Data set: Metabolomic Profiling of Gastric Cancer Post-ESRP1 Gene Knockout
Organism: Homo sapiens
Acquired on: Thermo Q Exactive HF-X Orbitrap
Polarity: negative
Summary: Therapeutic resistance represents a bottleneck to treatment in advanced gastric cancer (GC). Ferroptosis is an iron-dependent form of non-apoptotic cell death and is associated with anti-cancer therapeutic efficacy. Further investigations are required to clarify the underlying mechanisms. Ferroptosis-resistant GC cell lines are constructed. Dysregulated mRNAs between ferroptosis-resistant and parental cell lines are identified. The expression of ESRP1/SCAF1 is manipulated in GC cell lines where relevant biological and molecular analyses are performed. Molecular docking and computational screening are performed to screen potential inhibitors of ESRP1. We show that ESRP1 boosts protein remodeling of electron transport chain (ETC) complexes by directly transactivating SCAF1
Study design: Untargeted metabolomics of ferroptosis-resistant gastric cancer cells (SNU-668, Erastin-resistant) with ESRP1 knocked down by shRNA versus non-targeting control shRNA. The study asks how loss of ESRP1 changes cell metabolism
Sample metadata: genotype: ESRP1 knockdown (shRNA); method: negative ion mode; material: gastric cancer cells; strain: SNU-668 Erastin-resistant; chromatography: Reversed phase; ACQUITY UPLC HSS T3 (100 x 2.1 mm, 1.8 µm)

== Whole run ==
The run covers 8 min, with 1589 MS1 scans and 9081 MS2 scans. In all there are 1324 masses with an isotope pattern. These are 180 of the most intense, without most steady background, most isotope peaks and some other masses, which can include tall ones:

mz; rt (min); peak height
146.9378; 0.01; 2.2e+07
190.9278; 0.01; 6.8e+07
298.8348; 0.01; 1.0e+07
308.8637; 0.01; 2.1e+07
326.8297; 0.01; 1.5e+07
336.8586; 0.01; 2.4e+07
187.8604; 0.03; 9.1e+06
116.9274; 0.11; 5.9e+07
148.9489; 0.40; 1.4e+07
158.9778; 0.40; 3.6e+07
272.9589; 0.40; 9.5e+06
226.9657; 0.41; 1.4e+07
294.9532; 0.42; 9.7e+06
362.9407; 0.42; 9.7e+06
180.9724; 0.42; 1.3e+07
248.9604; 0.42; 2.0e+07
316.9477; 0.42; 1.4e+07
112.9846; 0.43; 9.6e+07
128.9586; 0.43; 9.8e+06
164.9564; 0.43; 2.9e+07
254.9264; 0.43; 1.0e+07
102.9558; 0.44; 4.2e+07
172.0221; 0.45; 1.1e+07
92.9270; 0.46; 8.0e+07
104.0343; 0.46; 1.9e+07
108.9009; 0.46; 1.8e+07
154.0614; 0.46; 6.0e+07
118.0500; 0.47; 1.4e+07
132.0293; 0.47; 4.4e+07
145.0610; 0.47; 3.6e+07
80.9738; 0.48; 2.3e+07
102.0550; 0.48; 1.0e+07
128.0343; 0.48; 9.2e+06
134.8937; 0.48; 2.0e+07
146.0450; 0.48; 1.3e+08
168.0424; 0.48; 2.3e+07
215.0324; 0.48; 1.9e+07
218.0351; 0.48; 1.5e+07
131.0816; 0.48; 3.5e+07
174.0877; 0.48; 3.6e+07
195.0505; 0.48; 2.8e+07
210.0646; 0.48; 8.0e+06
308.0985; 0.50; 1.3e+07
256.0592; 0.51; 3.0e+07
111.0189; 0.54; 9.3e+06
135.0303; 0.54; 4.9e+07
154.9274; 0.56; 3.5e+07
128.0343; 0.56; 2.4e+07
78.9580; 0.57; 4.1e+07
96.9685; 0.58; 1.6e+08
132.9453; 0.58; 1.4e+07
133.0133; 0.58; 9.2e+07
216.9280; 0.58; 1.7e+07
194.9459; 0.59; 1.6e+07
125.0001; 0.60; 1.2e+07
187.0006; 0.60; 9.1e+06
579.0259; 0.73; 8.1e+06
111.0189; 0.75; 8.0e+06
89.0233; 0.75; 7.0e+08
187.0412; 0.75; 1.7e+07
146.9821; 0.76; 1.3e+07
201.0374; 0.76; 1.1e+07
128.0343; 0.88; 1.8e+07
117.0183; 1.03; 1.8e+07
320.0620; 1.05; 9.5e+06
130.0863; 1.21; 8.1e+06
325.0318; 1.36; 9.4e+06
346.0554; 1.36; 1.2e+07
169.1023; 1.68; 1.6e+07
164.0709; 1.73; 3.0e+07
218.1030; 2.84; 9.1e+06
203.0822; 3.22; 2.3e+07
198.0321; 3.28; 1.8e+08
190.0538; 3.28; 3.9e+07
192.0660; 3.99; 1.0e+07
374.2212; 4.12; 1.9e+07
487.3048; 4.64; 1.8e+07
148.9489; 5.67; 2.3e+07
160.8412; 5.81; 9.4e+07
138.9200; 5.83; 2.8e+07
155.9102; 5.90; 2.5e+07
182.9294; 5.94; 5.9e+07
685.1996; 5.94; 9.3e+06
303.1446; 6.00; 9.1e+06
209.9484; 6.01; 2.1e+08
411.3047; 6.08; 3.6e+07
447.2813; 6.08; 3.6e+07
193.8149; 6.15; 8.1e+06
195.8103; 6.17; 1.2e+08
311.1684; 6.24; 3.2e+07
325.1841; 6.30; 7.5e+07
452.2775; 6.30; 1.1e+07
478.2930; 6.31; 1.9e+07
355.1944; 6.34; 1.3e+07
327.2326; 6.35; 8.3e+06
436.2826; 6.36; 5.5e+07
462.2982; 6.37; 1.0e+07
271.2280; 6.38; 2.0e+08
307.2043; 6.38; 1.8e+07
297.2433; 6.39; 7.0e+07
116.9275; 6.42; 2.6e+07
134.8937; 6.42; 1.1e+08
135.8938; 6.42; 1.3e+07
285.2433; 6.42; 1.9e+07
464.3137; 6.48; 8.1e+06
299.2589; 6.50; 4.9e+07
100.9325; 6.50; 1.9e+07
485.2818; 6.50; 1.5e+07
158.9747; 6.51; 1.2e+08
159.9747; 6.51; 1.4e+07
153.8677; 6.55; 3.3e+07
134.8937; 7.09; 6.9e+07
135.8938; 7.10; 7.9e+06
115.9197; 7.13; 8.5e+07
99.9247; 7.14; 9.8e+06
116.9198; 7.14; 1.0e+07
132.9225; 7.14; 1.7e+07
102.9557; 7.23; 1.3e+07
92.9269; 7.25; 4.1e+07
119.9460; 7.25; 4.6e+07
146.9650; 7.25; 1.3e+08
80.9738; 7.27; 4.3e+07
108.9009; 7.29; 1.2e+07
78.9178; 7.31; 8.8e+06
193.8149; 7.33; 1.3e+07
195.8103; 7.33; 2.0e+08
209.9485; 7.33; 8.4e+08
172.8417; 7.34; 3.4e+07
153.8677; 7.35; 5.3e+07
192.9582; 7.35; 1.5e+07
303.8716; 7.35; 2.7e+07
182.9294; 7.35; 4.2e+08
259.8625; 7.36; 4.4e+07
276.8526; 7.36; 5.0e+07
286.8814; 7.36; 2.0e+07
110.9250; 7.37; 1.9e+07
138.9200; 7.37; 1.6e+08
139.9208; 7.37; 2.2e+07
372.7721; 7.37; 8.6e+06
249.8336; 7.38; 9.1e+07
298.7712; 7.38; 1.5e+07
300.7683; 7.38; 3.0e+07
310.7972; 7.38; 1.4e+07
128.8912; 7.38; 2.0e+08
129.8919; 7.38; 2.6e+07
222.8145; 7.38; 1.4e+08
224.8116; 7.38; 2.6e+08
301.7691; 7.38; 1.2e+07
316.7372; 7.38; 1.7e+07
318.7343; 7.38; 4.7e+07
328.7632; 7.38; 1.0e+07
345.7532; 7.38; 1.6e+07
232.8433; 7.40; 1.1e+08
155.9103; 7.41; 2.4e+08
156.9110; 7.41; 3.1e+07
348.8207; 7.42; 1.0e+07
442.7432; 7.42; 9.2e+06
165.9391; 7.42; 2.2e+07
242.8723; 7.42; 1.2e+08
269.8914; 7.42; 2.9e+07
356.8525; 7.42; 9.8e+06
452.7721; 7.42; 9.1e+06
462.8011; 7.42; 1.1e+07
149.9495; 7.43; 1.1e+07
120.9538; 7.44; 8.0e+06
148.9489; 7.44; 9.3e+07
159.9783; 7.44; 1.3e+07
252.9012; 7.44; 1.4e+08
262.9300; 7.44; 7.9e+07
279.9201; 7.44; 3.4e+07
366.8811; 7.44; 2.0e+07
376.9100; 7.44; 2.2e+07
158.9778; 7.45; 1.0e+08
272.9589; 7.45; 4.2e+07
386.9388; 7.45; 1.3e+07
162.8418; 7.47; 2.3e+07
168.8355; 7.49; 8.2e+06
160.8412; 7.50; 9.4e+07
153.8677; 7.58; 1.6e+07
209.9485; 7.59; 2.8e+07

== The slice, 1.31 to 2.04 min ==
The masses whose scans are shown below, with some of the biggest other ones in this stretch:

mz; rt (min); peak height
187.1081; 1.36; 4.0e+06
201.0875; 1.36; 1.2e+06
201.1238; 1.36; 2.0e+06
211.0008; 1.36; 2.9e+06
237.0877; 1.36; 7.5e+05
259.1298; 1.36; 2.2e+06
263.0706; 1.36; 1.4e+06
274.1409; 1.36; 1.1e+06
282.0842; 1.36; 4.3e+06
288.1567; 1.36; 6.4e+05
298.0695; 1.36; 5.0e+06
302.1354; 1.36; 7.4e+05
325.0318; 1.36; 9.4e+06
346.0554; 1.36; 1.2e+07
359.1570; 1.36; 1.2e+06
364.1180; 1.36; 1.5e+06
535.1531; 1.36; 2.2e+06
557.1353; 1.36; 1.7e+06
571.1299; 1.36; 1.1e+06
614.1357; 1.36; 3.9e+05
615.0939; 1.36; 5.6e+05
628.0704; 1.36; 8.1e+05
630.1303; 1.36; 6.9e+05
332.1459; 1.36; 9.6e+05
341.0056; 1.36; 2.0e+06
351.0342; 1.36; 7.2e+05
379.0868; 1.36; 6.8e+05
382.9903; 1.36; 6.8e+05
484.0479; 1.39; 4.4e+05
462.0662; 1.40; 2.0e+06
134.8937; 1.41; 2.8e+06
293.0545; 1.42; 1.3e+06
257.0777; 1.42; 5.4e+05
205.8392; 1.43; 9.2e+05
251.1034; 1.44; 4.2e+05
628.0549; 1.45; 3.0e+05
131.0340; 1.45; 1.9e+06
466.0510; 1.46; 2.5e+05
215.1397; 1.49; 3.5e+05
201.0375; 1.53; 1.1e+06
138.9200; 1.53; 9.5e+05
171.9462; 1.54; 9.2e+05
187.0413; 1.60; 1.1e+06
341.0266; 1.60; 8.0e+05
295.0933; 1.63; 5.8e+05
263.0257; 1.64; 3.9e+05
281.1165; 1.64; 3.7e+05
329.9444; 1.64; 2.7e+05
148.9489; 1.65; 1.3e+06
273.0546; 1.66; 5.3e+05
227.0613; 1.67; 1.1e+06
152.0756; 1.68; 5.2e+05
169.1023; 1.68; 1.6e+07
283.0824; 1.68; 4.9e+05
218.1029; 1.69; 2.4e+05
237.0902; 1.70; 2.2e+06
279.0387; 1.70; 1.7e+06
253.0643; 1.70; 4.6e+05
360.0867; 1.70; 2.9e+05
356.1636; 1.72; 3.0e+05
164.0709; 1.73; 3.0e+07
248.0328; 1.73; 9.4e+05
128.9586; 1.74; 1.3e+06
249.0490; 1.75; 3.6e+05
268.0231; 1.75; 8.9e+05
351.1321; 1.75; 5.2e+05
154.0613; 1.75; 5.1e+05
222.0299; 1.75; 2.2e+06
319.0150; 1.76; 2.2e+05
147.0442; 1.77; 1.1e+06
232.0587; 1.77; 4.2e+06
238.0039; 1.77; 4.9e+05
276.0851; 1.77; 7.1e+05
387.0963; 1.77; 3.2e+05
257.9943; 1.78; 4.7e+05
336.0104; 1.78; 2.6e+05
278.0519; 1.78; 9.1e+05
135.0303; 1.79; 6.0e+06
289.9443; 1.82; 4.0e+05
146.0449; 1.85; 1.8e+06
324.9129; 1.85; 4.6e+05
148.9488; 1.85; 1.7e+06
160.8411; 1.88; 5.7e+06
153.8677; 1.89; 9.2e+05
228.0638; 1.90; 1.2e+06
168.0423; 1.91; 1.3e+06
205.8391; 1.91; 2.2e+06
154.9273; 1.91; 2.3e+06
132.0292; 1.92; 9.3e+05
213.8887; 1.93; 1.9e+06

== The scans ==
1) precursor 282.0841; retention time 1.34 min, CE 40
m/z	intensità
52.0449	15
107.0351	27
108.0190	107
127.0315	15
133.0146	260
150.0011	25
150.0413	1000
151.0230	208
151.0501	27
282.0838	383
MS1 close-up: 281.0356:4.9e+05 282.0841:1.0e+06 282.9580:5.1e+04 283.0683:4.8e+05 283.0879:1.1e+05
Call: Likely Guanosine, Nc1nc2c(ncn2C2OC(CO)C(O)C2O)c(=O)[nH]1 (C10H13N5O5, [M-H]-). (p = 0.81). Likely class: Purine nucleosides.
Chance of each structure for C10H13N5O5 [M-H]-: Guanosine, Nc1nc2c(ncn2C2OC(CO)C(O)C2O)c(=O)[nH]1 0.81 | other 0.19
Peaks: 108.0190: C4H2N3O- (C6H10N2O4 lost) | 150.0413: C5H4N5O- from *n1cnc2c(=O)[nH]c(N)nc21 | 282.0838: precursor

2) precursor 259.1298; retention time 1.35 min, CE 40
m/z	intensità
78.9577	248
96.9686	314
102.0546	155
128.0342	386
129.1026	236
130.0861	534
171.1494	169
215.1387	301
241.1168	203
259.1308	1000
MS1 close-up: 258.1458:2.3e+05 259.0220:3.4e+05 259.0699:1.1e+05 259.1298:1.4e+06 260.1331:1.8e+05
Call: Losses from the precursor: H2O to 241.1168, CO2 to 215.1387, C5H7NO3 to 130.0861.

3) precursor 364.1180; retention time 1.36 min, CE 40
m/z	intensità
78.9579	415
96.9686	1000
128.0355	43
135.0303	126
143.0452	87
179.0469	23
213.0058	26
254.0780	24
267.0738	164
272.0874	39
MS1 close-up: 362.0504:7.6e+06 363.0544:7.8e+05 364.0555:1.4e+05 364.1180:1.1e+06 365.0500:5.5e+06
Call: Not annotated.

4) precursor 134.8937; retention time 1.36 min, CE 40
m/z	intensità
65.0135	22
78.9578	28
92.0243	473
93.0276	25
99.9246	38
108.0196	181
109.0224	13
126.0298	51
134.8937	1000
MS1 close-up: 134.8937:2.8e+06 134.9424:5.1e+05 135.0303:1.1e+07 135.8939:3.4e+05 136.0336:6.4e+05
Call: Unassigned. The spectrum may be mixed.

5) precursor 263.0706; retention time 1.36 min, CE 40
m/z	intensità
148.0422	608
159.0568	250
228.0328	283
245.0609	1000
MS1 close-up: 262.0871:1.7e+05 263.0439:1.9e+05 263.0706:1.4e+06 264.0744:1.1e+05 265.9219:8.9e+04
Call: The ion is C9H15N2O5S-. A better scan would help confirm this.

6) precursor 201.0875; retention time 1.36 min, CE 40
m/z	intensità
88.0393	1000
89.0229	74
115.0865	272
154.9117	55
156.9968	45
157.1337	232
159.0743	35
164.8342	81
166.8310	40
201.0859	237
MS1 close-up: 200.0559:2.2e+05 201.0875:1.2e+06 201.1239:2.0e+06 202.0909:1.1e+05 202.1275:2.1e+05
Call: Tentative composition C8H13N2O4-. This spectrum alone may not be enough to confirm it. (p = 0.79) The spectrum may be mixed.
Chance of each structure for C8H14N2O4 [M-H]-: CC(C)CC(=NO)C(=O)NCC(=O)O (in silico) 0.12 | other 0.88
Peaks: 88.0393: C3H6NO2- (C5H7NO2 lost) | 89.0229: C3H5O3- (C5H8N2O lost) | 115.0865: C5H11N2O- (C3H2O3 lost) | 201.0859: precursor

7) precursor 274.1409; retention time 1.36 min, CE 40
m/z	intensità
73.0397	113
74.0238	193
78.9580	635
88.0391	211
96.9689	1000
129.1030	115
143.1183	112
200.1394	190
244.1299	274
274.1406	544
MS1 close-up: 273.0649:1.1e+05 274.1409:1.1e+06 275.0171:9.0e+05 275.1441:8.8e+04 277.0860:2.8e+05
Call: Losses from the precursor: CH2O to 244.1299, C2H2O3 to 200.1394.

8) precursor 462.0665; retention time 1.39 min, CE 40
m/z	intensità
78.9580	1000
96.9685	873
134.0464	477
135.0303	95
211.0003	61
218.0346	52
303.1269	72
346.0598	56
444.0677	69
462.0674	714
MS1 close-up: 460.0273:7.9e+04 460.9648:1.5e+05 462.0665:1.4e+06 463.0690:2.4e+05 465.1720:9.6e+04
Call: Unknown.

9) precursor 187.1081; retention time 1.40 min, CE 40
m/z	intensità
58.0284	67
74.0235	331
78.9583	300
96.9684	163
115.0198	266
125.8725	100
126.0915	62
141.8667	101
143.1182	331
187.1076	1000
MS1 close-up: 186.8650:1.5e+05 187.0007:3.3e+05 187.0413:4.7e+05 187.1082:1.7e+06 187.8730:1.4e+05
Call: C8H15N2O3-; most likely C8H16N2O3 as [M-H]-. No structure assigned.

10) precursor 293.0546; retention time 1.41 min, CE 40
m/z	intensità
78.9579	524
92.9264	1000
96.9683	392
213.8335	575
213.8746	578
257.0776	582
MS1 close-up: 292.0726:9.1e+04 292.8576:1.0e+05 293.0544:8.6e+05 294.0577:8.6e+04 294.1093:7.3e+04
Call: Likely inorganic or metal-containing ion. (p = 0.80)

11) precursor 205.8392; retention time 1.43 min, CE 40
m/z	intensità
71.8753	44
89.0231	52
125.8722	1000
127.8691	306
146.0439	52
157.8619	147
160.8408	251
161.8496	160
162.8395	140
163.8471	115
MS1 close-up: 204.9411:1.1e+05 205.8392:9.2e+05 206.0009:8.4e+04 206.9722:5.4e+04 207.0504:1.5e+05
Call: Likely inorganic or metal-containing ion. (p = 0.80)

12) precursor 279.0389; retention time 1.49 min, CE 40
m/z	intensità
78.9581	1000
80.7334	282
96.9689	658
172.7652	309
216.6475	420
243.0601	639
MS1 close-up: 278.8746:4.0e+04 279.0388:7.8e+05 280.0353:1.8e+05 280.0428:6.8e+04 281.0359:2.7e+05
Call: Likely inorganic or metal-containing ion. (p = 0.80)

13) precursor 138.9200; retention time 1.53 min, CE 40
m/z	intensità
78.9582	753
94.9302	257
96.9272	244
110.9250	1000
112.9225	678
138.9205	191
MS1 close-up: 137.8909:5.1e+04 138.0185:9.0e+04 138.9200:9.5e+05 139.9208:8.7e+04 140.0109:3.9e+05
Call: Likely inorganic or metal-containing ion. (p = 0.80)

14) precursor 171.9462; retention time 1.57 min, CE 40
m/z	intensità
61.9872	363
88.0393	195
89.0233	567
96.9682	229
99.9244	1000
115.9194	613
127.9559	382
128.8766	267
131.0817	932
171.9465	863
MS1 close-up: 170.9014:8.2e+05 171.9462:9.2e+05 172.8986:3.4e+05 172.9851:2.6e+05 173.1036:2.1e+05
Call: Likely inorganic or metal-containing ion. (p = 0.80)

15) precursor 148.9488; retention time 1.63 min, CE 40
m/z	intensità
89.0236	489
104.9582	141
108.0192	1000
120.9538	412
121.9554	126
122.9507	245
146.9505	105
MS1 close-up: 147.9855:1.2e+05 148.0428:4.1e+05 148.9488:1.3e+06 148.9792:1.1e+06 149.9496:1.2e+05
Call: Likely inorganic or metal-containing ion. (p = 0.80) The spectrum may be mixed.

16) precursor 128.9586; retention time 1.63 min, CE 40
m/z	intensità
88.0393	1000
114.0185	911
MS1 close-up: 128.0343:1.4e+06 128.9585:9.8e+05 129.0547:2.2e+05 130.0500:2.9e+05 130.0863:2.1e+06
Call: The ion is C3HN2S2-. A better scan would help confirm this. Much of the strong signal is not assigned to this ion.

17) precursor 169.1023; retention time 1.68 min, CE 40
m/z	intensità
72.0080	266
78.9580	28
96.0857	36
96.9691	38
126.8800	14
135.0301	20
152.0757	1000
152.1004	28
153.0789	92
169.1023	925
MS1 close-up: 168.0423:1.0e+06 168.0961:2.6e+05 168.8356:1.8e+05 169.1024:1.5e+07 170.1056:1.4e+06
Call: Losses from the precursor: NH3 to 152.0757.

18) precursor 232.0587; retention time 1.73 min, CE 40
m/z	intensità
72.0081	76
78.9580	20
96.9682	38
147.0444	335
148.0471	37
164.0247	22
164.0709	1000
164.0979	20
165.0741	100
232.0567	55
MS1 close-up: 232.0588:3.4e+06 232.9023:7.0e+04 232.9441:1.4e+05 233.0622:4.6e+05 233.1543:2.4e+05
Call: Likely Phenylalanine, NC(Cc1ccccc1)C(=O)O (C9H11NO2, [M-H+HCOONa]-). (p = 0.88). Likely class: Carboxylic acids and derivatives. Another ion of the same compound would help confirm this.
Peaks: 72.0081: C2H2NO2- (C8H9NaO2 lost) | 147.0444: C9H7O2- from *C(Cc1ccccc1)C(=O)O | 164.0709: C9H10NO2- (CHNaO2 lost) | 232.0567: precursor

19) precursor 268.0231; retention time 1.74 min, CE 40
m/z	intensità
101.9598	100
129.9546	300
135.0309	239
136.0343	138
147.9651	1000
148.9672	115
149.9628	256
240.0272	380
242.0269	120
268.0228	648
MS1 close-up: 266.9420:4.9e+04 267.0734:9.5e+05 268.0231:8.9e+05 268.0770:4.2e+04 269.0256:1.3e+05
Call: Likely inorganic or metal-containing ion. (p = 0.80)

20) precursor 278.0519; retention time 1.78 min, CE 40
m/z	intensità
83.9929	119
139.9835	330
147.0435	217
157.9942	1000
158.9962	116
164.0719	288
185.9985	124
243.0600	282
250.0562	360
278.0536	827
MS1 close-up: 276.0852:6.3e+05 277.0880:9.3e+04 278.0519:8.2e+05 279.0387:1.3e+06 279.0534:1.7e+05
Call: Tentative formulas, best first: C10H16NO4S2-, score 0.30. Losses from the precursor: CO to 250.0562.

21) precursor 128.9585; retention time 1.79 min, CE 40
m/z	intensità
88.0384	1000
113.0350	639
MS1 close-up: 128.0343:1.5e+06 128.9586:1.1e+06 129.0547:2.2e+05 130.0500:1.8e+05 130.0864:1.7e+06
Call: Tentative composition C3HN2S2-. Much of the strong signal is not assigned to this ion.

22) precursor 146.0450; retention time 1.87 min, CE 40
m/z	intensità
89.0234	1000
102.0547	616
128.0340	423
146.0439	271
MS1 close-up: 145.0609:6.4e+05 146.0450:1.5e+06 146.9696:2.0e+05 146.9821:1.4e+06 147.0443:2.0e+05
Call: C5H8NO4-; most likely C5H9NO4 as [M-H]-. No structure assigned. (p = 0.90).
Chance of each structure for C5H9NO4 [M-H]-: glutamic acid, NC(CCC(=O)O)C(=O)O 0.39 | other 0.61
Peaks: 89.0234: C3H5O3- (C2H3NO lost) | 102.0547: C4H8NO2- (CO2 lost) | 128.0340: C5H6NO3- (H2O lost) | 146.0439: precursor

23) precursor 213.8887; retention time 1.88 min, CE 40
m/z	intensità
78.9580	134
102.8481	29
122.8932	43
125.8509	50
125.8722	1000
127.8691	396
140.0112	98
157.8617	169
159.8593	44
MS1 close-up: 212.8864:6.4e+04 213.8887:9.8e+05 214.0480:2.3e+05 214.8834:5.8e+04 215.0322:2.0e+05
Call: Likely inorganic or metal-containing ion. (p = 0.80)

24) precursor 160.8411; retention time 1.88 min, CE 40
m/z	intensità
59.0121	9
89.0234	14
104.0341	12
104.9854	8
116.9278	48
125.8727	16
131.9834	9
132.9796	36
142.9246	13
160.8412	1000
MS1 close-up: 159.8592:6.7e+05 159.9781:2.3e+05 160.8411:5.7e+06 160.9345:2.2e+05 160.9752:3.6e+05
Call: Likely inorganic or metal-containing ion. (p = 0.80)

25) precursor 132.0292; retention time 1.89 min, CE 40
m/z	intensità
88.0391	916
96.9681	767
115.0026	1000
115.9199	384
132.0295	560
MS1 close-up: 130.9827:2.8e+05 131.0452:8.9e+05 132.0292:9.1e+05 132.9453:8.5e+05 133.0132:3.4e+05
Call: Tentatively Aspartic acid, NC(CC(=O)O)C(=O)O or a related isomer (C4H7NO4, [M-H]-). (p = 0.50).
Chance of each structure for C4H7NO4 [M-H]-: Aspartic acid, NC(CC(=O)O)C(=O)O 0.25 | other 0.75
Peaks: 88.0391: C3H6NO2- (CO2 lost) | 115.0026: C4H3O4- (NH3 lost) | 132.0295: precursor

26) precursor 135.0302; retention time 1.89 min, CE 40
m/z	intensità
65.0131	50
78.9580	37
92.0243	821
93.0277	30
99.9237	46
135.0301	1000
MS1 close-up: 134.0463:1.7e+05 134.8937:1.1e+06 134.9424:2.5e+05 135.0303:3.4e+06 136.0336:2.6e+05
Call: Losses from the precursor: HNCO to 92.0243.

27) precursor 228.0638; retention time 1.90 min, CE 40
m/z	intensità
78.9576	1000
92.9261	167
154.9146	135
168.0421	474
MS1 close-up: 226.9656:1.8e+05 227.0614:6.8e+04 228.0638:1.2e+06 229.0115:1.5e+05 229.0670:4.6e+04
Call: Tentative composition C6H15NO6P-. A better scan would help confirm this. (p = 0.88).
Peaks: 78.9576: O3P- (C6H15NO3 lost) | 168.0421: C4H11NO4P- (C2H4O2 lost)

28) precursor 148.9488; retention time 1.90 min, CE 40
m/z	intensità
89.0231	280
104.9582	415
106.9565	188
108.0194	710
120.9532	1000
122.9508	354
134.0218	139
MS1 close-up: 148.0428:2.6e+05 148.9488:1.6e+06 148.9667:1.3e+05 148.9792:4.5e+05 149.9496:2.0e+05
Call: Likely inorganic or metal-containing ion. (p = 0.80)

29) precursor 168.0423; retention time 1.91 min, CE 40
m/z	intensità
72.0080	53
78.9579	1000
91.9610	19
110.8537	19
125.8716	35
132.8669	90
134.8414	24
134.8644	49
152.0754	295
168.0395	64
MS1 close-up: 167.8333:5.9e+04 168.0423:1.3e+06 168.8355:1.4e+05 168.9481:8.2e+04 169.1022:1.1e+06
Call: Tentative composition C4H11NO4P-. (p = 0.76).
Chance of each structure for C4H12NO4P [M-H]-: Demanyl phosphate, CN(C)CCOP(=O)(O)O 0.41 | other 0.59
Peaks: 78.9579: O3P- (C4H11NO lost)

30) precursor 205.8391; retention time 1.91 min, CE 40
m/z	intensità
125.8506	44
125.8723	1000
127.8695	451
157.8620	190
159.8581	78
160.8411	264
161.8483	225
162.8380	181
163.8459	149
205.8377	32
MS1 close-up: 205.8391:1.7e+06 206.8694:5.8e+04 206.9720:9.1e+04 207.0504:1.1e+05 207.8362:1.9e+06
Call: Likely inorganic or metal-containing ion. (p = 0.80)

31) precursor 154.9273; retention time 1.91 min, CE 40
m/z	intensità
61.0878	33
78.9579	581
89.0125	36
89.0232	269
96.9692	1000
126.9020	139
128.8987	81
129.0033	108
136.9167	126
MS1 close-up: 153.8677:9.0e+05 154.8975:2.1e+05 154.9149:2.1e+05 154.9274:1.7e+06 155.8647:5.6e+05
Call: Likely inorganic or metal-containing ion. (p = 0.80)

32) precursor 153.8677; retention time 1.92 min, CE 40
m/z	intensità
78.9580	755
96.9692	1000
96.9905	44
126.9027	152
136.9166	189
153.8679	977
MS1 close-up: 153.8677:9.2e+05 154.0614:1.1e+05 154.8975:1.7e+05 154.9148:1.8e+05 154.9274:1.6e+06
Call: Likely inorganic or metal-containing ion. (p = 0.80)

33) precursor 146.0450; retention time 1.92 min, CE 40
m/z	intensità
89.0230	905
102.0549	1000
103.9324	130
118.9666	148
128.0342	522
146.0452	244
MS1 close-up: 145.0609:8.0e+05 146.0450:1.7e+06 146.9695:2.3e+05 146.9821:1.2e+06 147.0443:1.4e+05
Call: C5H8NO4-; most likely C5H9NO4 as [M-H]-. No structure assigned. (p = 0.90).
Chance of each structure for C5H9NO4 [M-H]-: glutamic acid, NC(CCC(=O)O)C(=O)O 0.18 | threo-beta-Methylaspartic acid, CC(C(=O)O)C(N)C(=O)O 0.07 | 3-Aminopentanedioic acid, NC(CC(=O)O)CC(=O)O 0.04 | other 0.71
Peaks: 89.0230: C3H5O3- (C2H3NO lost) | 102.0549: C4H8NO2- (CO2 lost) | 128.0342: C5H6NO3- (H2O lost) | 146.0452: precursor

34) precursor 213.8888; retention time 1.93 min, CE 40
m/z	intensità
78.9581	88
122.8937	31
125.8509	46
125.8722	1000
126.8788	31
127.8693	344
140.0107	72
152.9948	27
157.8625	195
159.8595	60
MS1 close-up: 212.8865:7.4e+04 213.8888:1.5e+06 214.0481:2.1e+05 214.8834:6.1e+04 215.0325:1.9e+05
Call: Likely inorganic or metal-containing ion. (p = 0.80)

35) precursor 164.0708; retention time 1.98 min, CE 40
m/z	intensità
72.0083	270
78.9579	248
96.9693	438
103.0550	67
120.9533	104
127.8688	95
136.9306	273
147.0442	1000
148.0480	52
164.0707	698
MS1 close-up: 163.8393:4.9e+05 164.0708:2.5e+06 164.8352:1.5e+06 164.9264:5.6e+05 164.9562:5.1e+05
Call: This mass peaks at the same time as that of scan 18, and the two masses fit one molecule, C9H11NO2, as [M-H+HCOONa]- there and [M-H]- here. [M-H]- of C9H11NO2: Phenylalanine, NC(Cc1ccccc1)C(=O)O. (p = 0.99).
Chance of each structure for C9H11NO2 [M-H]-: Phenylalanine, NC(Cc1ccccc1)C(=O)O 0.99 | other 0.01
Peaks: 72.0083: C2H2NO2- (C7H8 lost) | 103.0550: C8H7- (CH3NO2 lost) | 147.0442: C9H7O2- (NH3 lost) | 164.0707: precursor

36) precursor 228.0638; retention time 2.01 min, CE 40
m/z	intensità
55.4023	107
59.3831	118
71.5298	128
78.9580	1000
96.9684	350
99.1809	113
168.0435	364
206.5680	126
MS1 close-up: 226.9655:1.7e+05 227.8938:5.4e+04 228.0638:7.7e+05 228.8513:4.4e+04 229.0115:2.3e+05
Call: Likely Phosphocholine, C[N+](C)(C)CCOP(=O)([O-])O (C5H14NO4P, [M+HCOO]-). (p = 0.87).
Chance of each structure: Phosphocholine, C[N+](C)(C)CCOP(=O)([O-])O as [M+HCOO]- 0.87 | Demanyl phosphate, CN(C)CCOP(=O)(O)O as [M+CH3COO]- 0.03 | other 0.10
Peaks: 78.9580: O3P- metaphosphate | 96.9684: H2O4P- dihydrogen phosphate

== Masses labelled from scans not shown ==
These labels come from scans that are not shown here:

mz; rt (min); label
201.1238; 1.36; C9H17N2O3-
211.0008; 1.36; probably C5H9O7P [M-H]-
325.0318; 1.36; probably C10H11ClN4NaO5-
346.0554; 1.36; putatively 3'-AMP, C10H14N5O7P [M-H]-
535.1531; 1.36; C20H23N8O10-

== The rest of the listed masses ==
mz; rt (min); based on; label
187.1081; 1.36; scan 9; probably C8H16N2O3 [M-H]-
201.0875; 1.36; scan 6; tentatively C8H13N2O4- (the spectrum may be mixed)
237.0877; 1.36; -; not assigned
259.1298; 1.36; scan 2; not assigned
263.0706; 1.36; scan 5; probably C9H15N2O5S-
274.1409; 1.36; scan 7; not assigned
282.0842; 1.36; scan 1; likely Guanosine, C10H13N5O5 [M-H]-
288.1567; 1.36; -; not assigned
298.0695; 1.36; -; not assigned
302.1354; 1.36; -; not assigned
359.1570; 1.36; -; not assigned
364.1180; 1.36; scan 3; not assigned
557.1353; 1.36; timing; probably [M+Na-2H]- of the molecule that gives 535.1531 (C20H24N8O10)
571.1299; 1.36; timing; probably [M+Cl]- of the molecule that gives 535.1531 (C20H24N8O10)
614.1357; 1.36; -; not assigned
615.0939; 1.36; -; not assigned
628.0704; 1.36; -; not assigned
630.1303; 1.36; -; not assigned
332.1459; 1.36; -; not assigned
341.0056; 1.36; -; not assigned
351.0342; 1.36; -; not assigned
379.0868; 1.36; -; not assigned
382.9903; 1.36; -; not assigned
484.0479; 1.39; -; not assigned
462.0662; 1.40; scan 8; not assigned
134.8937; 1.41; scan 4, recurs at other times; not assigned (perhaps background, or a peak's tail)
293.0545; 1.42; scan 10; probably an inorganic or metal-containing ion
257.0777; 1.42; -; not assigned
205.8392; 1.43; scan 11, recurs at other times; probably an inorganic or metal-containing ion (perhaps background, or a peak's tail)
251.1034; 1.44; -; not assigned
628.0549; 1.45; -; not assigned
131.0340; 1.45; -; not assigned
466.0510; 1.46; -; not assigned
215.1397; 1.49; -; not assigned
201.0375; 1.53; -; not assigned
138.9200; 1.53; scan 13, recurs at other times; probably an inorganic or metal-containing ion (perhaps background, or a peak's tail)
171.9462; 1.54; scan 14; probably an inorganic or metal-containing ion
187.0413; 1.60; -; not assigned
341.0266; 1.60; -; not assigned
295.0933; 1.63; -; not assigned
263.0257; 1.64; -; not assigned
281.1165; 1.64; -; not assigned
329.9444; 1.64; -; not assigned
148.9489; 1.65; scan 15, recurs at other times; probably an inorganic or metal-containing ion (perhaps background, or a peak's tail)
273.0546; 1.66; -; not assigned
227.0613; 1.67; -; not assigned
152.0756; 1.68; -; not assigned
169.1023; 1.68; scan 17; not assigned
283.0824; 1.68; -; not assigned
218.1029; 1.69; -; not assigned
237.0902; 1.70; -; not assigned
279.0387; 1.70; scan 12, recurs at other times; probably an inorganic or metal-containing ion (perhaps background, or a peak's tail)
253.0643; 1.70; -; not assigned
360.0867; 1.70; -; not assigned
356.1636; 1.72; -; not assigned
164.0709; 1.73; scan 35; Phenylalanine, C9H11NO2 [M-H]-
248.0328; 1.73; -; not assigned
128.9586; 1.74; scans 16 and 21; probably C3HN2S2- (the spectrum may be mixed)
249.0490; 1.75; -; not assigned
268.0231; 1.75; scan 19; probably an inorganic or metal-containing ion
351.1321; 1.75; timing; probably [2M+Na-2H]- of the molecule that gives 164.0709 (Phenylalanine)
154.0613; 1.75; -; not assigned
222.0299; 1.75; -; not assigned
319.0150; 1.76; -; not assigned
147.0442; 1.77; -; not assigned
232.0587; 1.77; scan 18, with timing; probably [M-H+HCOONa]- of the molecule that gives 164.0709 (Phenylalanine)
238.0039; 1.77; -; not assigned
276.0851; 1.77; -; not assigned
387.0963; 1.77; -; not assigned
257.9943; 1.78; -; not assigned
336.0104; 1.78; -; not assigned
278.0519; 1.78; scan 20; not assigned
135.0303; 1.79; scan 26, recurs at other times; not assigned (perhaps background, or a peak's tail)
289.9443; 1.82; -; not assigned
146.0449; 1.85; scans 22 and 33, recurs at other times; probably C5H9NO4 [M-H]- (perhaps background, or a peak's tail)
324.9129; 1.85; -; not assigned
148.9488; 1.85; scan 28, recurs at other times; probably an inorganic or metal-containing ion (perhaps background, or a peak's tail)
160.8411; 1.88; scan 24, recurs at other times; probably an inorganic or metal-containing ion (perhaps background, or a peak's tail)
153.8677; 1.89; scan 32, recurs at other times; probably an inorganic or metal-containing ion (perhaps background, or a peak's tail)
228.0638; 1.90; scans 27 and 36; likely Phosphocholine, C5H14NO4P [M+HCOO]-
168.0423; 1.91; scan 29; tentatively C4H11NO4P-
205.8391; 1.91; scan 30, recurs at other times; probably an inorganic or metal-containing ion (perhaps background, or a peak's tail)
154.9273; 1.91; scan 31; probably an inorganic or metal-containing ion
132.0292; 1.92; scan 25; tentatively Aspartic acid or an isomer, C4H7NO4 [M-H]-
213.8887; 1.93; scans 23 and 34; probably an inorganic or metal-containing ion

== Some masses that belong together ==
- At 1.36 min, 3 masses probably come from one molecule, C20H24N8O10: 535.1531 [M-H]-, 571.1299 [M+Cl]- and 557.1353 [M+Na-2H]-.
- At 1.73 min, 3 masses probably come from one molecule, Phenylalanine (C9H11NO2): 164.0709 [M-H]-, 232.0587 [M-H+HCOONa]- and 351.1321 [2M+Na-2H]-.